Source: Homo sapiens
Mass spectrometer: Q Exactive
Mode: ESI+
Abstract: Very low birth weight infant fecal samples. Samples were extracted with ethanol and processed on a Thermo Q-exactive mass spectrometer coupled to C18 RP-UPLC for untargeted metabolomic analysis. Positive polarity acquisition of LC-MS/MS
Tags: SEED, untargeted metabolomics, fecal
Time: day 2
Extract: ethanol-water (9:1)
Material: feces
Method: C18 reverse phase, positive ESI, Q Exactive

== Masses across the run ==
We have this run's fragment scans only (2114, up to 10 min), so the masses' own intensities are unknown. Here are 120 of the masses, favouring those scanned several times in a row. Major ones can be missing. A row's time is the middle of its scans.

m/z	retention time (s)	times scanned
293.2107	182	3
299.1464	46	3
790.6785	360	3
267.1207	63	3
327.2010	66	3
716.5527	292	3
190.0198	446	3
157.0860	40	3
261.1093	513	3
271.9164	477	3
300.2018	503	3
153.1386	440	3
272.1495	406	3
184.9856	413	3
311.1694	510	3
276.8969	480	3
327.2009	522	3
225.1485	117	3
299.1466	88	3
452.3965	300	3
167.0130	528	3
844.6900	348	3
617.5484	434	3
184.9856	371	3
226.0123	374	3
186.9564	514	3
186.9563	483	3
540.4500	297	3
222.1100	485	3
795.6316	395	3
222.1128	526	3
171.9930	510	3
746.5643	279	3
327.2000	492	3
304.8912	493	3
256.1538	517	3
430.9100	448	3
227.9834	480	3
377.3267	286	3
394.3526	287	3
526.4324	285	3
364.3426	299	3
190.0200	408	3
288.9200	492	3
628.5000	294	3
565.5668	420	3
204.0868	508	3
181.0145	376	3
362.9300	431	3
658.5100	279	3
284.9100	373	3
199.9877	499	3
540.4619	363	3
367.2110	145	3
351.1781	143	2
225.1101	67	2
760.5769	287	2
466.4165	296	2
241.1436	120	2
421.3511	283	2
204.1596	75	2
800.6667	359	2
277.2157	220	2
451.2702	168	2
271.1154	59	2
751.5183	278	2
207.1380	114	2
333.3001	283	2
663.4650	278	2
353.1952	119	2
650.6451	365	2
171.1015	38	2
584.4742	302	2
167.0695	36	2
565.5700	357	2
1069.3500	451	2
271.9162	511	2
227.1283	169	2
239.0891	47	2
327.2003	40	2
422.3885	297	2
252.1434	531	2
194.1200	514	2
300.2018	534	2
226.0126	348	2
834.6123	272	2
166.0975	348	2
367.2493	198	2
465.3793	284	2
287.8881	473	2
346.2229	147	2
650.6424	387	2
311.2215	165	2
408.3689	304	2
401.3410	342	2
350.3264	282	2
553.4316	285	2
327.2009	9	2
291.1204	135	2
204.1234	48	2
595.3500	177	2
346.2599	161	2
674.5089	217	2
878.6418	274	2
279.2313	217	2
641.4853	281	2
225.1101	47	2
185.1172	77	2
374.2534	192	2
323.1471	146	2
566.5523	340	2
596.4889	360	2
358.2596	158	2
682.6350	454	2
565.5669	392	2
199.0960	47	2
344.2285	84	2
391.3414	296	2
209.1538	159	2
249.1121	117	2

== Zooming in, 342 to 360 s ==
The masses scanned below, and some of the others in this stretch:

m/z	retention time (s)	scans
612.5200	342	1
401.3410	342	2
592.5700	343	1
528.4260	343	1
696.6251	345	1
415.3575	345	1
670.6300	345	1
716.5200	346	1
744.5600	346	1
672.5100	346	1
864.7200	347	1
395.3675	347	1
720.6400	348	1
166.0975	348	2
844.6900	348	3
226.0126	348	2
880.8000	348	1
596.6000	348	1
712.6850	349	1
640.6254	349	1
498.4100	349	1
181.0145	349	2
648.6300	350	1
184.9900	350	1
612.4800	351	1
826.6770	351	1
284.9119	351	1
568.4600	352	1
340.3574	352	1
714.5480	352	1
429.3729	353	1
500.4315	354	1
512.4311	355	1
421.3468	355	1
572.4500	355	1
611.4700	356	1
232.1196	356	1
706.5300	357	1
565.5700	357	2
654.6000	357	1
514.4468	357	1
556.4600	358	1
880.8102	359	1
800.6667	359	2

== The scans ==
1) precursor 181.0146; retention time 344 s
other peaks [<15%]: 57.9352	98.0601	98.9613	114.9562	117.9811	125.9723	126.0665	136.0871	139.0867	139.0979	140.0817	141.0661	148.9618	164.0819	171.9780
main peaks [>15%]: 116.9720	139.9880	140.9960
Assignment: Likely nickel adduct ion: NiC6H9N3+. Confidence 0.54.

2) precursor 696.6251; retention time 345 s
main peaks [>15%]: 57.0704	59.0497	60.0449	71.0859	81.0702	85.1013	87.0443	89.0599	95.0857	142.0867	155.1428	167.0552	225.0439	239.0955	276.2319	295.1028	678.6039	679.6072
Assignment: By mass alone: 95.0857 C7H11+, 89.0599 C4H9O2+, 87.0443 C4H7O2+, 85.1013 C6H13+, 81.0702 C6H9+, 71.0859 C5H11+, 60.0449 C2H6NO+, 59.0497 C3H7O+, 57.0704 C4H9+. Often a marker: 89.0599 (polyethylene glycol unit); isomers are possible. No confident formula. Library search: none.

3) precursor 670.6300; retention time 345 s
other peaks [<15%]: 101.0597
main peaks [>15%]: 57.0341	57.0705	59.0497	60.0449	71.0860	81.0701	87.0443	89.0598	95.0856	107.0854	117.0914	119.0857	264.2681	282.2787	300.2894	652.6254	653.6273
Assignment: C41H84NO5+; most likely C41H83NO5 as [M+H]+. No structure assigned. Confidence 0.95. Class: Sphingolipids.
Fragment ions: 57.0341 = C3H5O+; 57.0705 = C4H9+; 59.0497 = C3H7O+; 60.0449 = C2H6NO+; 71.0860 = C5H11+; 81.0701 = C6H9+; 87.0443 = C4H7O2+; 95.0856 = C7H11+; 101.0597 = C5H9O2+; 107.0854 = C8H11+; 117.0914 = C6H13O2+; 119.0857 = C9H11+; 264.2681 = C18H34N+; 282.2787 = C18H36NO+; 300.2894 = C18H38NO2+; 652.6254 = C41H82NO4+ (H2O lost)

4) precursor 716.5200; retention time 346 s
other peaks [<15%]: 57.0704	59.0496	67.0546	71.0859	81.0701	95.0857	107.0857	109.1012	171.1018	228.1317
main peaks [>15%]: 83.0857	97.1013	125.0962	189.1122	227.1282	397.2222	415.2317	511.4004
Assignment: By mass alone: 109.1012 C8H13+, 107.0857 C8H11+, 97.1013 C7H13+, 95.0857 C7H11+, 83.0857 C6H11+, 81.0701 C6H9+, 71.0859 C5H11+, 67.0546 C5H7+, 59.0496 C3H7O+, 57.0704 C4H9+. No confident formula. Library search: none.

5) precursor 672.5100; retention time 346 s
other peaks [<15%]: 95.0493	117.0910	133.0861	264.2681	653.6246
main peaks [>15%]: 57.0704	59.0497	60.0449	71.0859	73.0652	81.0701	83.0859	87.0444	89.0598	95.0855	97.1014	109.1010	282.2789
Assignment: Best ion formula, uncertain: C37H70NO9+. A better scan would help confirm this. Confidence 0.71.
Fragment ions: 57.0704 = C4H9+; 59.0497 = C3H7O+; 71.0859 = C5H11+; 73.0652 = C4H9O+; 81.0701 = C6H9+; 83.0859 = C6H11+; 87.0444 = C4H7O2+; 95.0493 = C6H7O+; 95.0855 = C7H11+; 97.1014 = C7H13+; 109.1010 = C8H13+; 117.0910 = C6H13O2+; 264.2681 = C18H34N+; 282.2789 = C18H36NO+

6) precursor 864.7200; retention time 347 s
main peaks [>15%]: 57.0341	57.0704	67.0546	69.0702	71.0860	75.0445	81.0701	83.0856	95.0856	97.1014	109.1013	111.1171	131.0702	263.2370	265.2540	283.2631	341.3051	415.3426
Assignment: By mass alone: 111.1171 C8H15+, 109.1013 C8H13+, 97.1014 C7H13+, 95.0856 C7H11+, 83.0856 C6H11+, 81.0701 C6H9+, 75.0445 C3H7O2+, 71.0860 C5H11+, 69.0702 C5H9+, 67.0546 C5H7+, 57.0704 C4H9+, 57.0341 C3H5O+. No confident formula. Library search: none.

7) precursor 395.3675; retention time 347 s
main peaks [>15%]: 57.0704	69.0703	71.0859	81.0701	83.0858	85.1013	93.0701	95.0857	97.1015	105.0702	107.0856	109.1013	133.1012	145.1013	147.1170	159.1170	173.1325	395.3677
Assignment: C29H47+; most likely C29H50O2 as [M+H-2H2O]+. No structure assigned. Confidence 0.86. Class: Steroids and steroid derivatives.
Fragment ions: 57.0704 = C4H9+; 69.0703 = C5H9+; 71.0859 = C5H11+; 81.0701 = C6H9+; 83.0858 = C6H11+; 85.1013 = C6H13+; 93.0701 = C7H9+; 95.0857 = C7H11+; 97.1015 = C7H13+; 105.0702 = C8H9+; 107.0856 = C8H11+; 109.1013 = C8H13+; 133.1012 = C10H13+; 145.1013 = C11H13+; 147.1170 = C11H15+; 159.1170 = C12H15+; 173.1325 = C13H17+; 395.3677 = precursor

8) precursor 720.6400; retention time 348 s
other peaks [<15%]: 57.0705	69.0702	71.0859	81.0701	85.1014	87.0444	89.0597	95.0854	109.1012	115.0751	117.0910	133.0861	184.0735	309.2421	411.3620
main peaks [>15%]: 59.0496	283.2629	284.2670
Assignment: Tentatively CCCCCCCCCCCCCCCC(=O)OCCOCCOCCOCCOCCOCCOCCCCCCCCCCCCC or a related isomer (C41H82O8, [M+NH4]+). Confidence 0.52.
Fragment ions: 57.0705 = C4H9+; 59.0496 = C3H7O+; 71.0859 = C5H11+; 87.0444 = C4H7O2+; 95.0854 = C7H11+; 117.0910 = C6H13O2+; 283.2629 = C18H35O2+

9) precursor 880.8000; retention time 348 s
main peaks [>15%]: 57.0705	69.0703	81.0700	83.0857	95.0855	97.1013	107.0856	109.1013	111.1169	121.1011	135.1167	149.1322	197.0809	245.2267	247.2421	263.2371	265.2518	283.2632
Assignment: Best ion formula, uncertain: C54H106NO7+. Another ion of the same compound would help confirm this. Confidence 0.71.
Fragment ions: 57.0705 = C4H9+; 69.0703 = C5H9+; 81.0700 = C6H9+; 83.0857 = C6H11+; 95.0855 = C7H11+; 97.1013 = C7H13+; 107.0856 = C8H11+; 109.1013 = C8H13+; 111.1169 = C8H15+; 121.1011 = C9H13+; 135.1167 = C10H15+; 149.1322 = C11H17+; 197.0809 = C10H13O4+; 245.2267 = C18H29+; 247.2421 = C18H31+; 263.2371 = C18H31O+; 265.2518 = C18H33O+; 283.2632 = C18H35O2+

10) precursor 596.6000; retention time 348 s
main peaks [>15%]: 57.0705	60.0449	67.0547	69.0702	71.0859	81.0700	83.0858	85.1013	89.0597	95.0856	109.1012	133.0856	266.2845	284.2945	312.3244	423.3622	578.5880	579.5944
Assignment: C38H78NO3+; most likely C38H77NO3 as [M+H]+. No structure assigned. Confidence 0.99.
Fragment ions: 57.0705 = C4H9+; 60.0449 = C2H6NO+; 67.0547 = C5H7+; 69.0702 = C5H9+; 71.0859 = C5H11+; 81.0700 = C6H9+; 83.0858 = C6H11+; 85.1013 = C6H13+; 95.0856 = C7H11+; 109.1012 = C8H13+; 266.2845 = C18H36N+; 284.2945 = C18H38NO+; 312.3244 = C20H42NO+; 578.5880 = C38H76NO2+ (H2O lost)

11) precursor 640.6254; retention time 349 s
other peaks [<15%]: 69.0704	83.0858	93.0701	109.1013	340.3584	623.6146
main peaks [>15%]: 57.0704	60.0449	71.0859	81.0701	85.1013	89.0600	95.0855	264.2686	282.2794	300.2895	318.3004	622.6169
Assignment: A weak lead: Cer 40:0;O3, C40H81NO4, [M+H]+. Confidence 0.62.
Fragment ions: 57.0704 = C4H9+; 60.0449 = C2H6NO+; 69.0704 = C5H9+; 71.0859 = C5H11+; 81.0701 = C6H9+; 83.0858 = C6H11+; 85.1013 = C6H13+; 93.0701 = C7H9+; 95.0855 = C7H11+; 109.1013 = C8H13+; 264.2686 = C18H34N+; 282.2794 = C18H36NO+; 300.2895 = C18H38NO2+; 318.3004 = C18H40NO3+; 340.3584 = C22H46NO+; 622.6169 = C40H80NO3+ (H2O lost)

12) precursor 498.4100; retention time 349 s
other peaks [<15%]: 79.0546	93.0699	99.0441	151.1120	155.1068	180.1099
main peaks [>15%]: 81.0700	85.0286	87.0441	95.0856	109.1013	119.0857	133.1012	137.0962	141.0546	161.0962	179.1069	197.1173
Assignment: By mass alone: 133.1012 C10H13+, 119.0857 C9H11+, 109.1013 C8H13+, 95.0856 C7H11+, 93.0699 C7H9+, 87.0441 C4H7O2+, 85.0286 C4H5O2+, 81.0700 C6H9+, 79.0546 C6H7+. No confident formula. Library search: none.

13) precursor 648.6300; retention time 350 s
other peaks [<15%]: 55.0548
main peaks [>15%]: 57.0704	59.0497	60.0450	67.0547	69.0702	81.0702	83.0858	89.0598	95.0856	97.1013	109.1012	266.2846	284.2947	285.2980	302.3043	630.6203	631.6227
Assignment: C42H82NO3+; most likely C42H81NO3 as [M+H]+. No structure assigned. Confidence 0.90. Class: Sphingolipids.
Fragment ions: 55.0548 = C4H7+; 57.0704 = C4H9+; 59.0497 = C3H7O+; 60.0450 = C2H6NO+; 67.0547 = C5H7+; 69.0702 = C5H9+; 81.0702 = C6H9+; 83.0858 = C6H11+; 95.0856 = C7H11+; 97.1013 = C7H13+; 109.1012 = C8H13+; 266.2846 = C18H36N+; 284.2947 = C18H38NO+; 302.3043 = C18H40NO2+; 630.6203 = C42H80NO2+ (H2O lost)

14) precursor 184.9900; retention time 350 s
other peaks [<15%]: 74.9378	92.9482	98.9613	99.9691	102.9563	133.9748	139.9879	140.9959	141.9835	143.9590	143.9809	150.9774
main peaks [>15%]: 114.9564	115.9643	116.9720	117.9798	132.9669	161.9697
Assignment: Likely inorganic or metal-containing ion. Confidence 0.80.

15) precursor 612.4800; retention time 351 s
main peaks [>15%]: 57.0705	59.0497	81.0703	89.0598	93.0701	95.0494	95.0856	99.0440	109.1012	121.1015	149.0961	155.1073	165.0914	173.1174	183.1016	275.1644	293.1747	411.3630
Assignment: C35H66NO7+; most likely C35H62O7 as [M+NH4]+. No structure assigned. Confidence 0.93. Class: Fatty Acyls.
Fragment ions: 57.0705 = C4H9+; 59.0497 = C3H7O+; 81.0703 = C6H9+; 93.0701 = C7H9+; 95.0494 = C6H7O+; 95.0856 = C7H11+; 99.0440 = C5H7O2+; 109.1012 = C8H13+; 121.1015 = C9H13+; 149.0961 = C10H13O+; 155.1073 = C9H15O2+; 165.0914 = C10H13O2+; 173.1174 = C9H17O3+; 183.1016 = C10H15O3+; 275.1644 = C17H23O3+; 293.1747 = C17H25O4+

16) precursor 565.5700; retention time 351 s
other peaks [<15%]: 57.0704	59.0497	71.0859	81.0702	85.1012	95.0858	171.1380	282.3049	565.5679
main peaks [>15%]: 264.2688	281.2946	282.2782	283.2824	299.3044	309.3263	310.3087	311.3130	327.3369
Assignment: Likely N-[2-(hexadecanoylamino)ethyl]octadecanamide, CCCCCCCCCCCCCCCCCC(=O)NCCNC(=O)CCCCCCCCCCCCCCC or a close isomer (C36H72N2O2, [M+H]+). Confidence 0.71.
Fragment ions: 57.0704 = C4H9+; 59.0497 = C3H7O+; 71.0859 = C5H11+; 85.1012 = C6H13+; 95.0858 = C7H11+; 264.2688 = C18H34N+; 281.2946 = C18H37N2+; 282.2782 = C18H36NO+; 299.3044 = C18H39N2O+; 309.3263 = C20H41N2+; 310.3087 = C20H40NO+; 327.3369 = C20H43N2O+; 565.5679 = precursor

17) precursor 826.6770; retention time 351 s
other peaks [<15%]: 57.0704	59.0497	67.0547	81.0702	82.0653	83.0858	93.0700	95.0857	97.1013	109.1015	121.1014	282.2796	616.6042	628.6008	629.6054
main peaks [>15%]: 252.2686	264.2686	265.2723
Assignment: Probably HexCer 42:2;O3, C48H91NO9, as [M+H]+. Confidence 0.89.
Fragment ions: 67.0547 = C5H7+; 81.0702 = C6H9+; 95.0857 = C7H11+; 252.2686 = C17H34N+; 264.2686 = C18H34N+; 282.2796 = C18H36NO+

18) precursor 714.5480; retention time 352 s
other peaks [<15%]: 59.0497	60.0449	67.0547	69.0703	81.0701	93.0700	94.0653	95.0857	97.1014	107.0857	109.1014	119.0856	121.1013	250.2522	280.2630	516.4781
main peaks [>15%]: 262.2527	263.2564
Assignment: A weak lead: HexCer 34:2;O3, C40H75NO9, [M+H]+. Confidence 0.65.
Fragment ions: 59.0497 = C3H7O+; 60.0449 = C2H6NO+; 67.0547 = C5H7+; 69.0703 = C5H9+; 81.0701 = C6H9+; 93.0700 = C7H9+; 94.0653 = C6H8N+; 95.0857 = C7H11+; 97.1014 = C7H13+; 107.0857 = C8H11+; 109.1014 = C8H13+; 119.0856 = C9H11+; 121.1013 = C9H13+; 250.2522 = C17H32N+; 262.2527 = C18H32N+; 280.2630 = C18H34NO+; 516.4781 = C34H62NO2+

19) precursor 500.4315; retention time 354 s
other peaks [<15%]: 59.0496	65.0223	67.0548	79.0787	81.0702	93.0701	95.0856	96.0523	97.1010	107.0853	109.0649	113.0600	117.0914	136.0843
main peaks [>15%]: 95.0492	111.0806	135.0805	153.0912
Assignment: Candidate ion formulas, none certain: C29H58NO5+ 0.80. If C29H58NO5+: peaks explained: 153.0912 C9H13O2+, 135.0805 C9H11O+, 113.0600 C6H9O2+, 111.0806 C7H11O+, 109.0649 C7H9O+, 107.0853 C8H11+, 95.0856 C7H11+, 95.0492 C6H7O+, 93.0701 C7H9+, 81.0702 C6H9+. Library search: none.

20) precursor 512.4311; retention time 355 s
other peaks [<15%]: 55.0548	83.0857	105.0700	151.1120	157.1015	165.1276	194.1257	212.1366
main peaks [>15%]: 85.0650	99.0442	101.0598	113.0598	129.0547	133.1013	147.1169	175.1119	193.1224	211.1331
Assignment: C30H58NO5+; most likely C30H54O5 as [M+NH4]+. No structure assigned. Confidence 0.77.
Fragment ions: 55.0548 = C4H7+; 83.0857 = C6H11+; 85.0650 = C5H9O+; 99.0442 = C5H7O2+; 101.0598 = C5H9O2+; 105.0700 = C8H9+; 113.0598 = C6H9O2+; 129.0547 = C6H9O3+; 133.1013 = C10H13+; 147.1169 = C11H15+; 151.1120 = C10H15O+; 157.1015 = C12H13+; 165.1276 = C11H17O+; 175.1119 = C12H15O+; 193.1224 = C12H17O2+; 211.1331 = C12H19O3+

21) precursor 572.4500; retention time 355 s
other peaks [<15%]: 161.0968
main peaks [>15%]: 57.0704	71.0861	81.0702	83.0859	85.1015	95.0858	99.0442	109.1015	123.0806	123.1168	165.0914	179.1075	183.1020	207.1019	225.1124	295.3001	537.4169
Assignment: Best ion formula, uncertain: C32H62NO7+. Confidence 0.78.
Fragment ions: 57.0704 = C4H9+; 71.0861 = C5H11+; 81.0702 = C6H9+; 83.0859 = C6H11+; 85.1015 = C6H13+; 95.0858 = C7H11+; 99.0442 = C5H7O2+; 109.1015 = C8H13+; 123.0806 = C8H11O+; 123.1168 = C9H15+; 161.0968 = C11H13O+; 165.0914 = C10H13O2+; 179.1075 = C11H15O2+; 183.1020 = C10H15O3+; 207.1019 = C12H15O3+; 225.1124 = C12H17O4+; 295.3001 = C20H39O+; 537.4169 = C32H57O6+ (H2O + NH3 lost)

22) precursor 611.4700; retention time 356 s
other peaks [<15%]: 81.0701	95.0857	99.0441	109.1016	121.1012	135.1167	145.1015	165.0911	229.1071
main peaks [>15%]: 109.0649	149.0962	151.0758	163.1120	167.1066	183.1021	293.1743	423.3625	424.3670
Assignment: By mass alone: 145.1015 C11H13+, 135.1167 C10H15+, 121.1012 C9H13+, 109.1016 C8H13+, 95.0857 C7H11+, 81.0701 C6H9+. No confident formula. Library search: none.

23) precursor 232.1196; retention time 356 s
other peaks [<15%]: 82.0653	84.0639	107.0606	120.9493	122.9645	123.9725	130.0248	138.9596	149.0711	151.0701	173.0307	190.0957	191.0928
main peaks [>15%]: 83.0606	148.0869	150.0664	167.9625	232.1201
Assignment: C11H14N5O+; most likely C11H13N5O as [M+H]+. No structure assigned. Confidence 0.84.
Fragment ions: 83.0606 = C4H7N2+; 107.0606 = C6H7N2+; 148.0869 = C8H10N3+ (C3H4N2O lost); 150.0664 = C7H8N3O+ (C4H6N2 lost); 232.1201 = precursor

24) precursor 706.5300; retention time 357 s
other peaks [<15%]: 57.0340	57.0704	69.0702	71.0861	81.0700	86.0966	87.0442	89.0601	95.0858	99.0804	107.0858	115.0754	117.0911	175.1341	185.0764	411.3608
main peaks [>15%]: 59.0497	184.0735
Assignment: By mass alone: 87.0442 C4H7O2+, 86.0966 C5H12N+, 59.0497 C3H7O+, 57.0340 C3H5O+. No confident formula. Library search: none.

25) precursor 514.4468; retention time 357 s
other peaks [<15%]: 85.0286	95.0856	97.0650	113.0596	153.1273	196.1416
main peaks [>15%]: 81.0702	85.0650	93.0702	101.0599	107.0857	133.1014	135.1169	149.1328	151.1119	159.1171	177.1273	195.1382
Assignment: Candidate ion formulas, none certain: C30H60NO5+ 0.79. If C30H60NO5+: fragment formulas: 195.1382 C12H19O2+, 177.1273 C12H17O+, 159.1171 C12H15+, 153.1273 C10H17O+, 151.1119 C10H15O+, 149.1328 C11H17+, 135.1169 C10H15+, 133.1014 C10H13+, 113.0596 C6H9O2+, 107.0857 C8H11+, 101.0599 C5H9O2+, 97.0650 C6H9O+, 95.0856 C7H11+, 93.0702 C7H9+, 85.0650 C5H9O+, 85.0286 C4H5O2+, 81.0702 C6H9+. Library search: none.

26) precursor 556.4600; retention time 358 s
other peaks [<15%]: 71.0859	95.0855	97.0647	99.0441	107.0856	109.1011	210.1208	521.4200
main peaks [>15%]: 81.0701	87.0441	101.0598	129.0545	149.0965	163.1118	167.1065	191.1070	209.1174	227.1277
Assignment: C32H62NO6+; most likely C32H58O6 as [M+NH4]+. No structure assigned. Confidence 0.84.
Fragment ions: 71.0859 = C5H11+; 81.0701 = C6H9+; 87.0441 = C4H7O2+; 95.0855 = C7H11+; 97.0647 = C6H9O+; 99.0441 = C5H7O2+; 101.0598 = C5H9O2+; 107.0856 = C8H11+; 109.1011 = C8H13+; 129.0545 = C6H9O3+; 149.0965 = C10H13O+; 163.1118 = C11H15O+; 167.1065 = C10H15O2+; 191.1070 = C12H15O2+; 209.1174 = C12H17O3+; 227.1277 = C12H19O4+; 521.4200 = C32H57O5+ (H2O + NH3 lost)

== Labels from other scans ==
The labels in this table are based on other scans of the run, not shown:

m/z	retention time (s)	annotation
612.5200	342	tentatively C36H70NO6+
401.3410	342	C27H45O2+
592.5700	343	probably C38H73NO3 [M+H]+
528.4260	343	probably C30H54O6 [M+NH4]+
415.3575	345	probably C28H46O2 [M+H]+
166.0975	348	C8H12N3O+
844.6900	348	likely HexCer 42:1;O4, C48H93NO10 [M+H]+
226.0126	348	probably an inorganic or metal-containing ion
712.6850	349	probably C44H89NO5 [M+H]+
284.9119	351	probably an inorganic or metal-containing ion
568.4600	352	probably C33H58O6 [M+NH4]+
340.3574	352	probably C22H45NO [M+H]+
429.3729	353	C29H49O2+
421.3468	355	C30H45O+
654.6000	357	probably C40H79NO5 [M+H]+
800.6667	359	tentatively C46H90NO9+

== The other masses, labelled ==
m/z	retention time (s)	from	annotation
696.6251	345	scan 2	not assigned
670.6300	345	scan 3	probably C41H83NO5 [M+H]+
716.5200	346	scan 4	not assigned
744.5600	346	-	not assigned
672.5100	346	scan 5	tentatively C37H70NO9+
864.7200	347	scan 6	not assigned
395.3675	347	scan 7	probably C29H50O2 [M+H-2H2O]+
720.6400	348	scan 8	tentatively CCCCCCCCCCCCCCCC(=O)OCCOCCOCCOCCOCCOCCOCCCCCCCCCCCCC or an isomer, C41H82O8 [M+NH4]+, usually a lab contaminant
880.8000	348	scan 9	tentatively C54H106NO7+
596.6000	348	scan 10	probably C38H77NO3 [M+H]+
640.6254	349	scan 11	tentatively Cer 40:0;O3, C40H81NO4 [M+H]+
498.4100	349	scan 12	not assigned
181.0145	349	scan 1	probably a nickel adduct ion
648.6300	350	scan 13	probably C42H81NO3 [M+H]+
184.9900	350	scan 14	probably an inorganic or metal-containing ion
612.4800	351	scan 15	probably C35H62O7 [M+NH4]+
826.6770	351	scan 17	likely HexCer 42:2;O3, C48H91NO9 [M+H]+
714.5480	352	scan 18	tentatively HexCer 34:2;O3, C40H75NO9 [M+H]+
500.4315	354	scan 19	not assigned
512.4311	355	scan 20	probably C30H54O5 [M+NH4]+
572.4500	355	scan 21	tentatively C32H62NO7+
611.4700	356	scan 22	not assigned
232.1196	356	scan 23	probably C11H13N5O [M+H]+
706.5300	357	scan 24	not assigned
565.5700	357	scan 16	likely N-[2-(hexadecanoylamino)ethyl]octadecanamide or an isomer, C36H72N2O2 [M+H]+, usually a lab contaminant
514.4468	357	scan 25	not assigned
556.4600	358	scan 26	probably C32H58O6 [M+NH4]+
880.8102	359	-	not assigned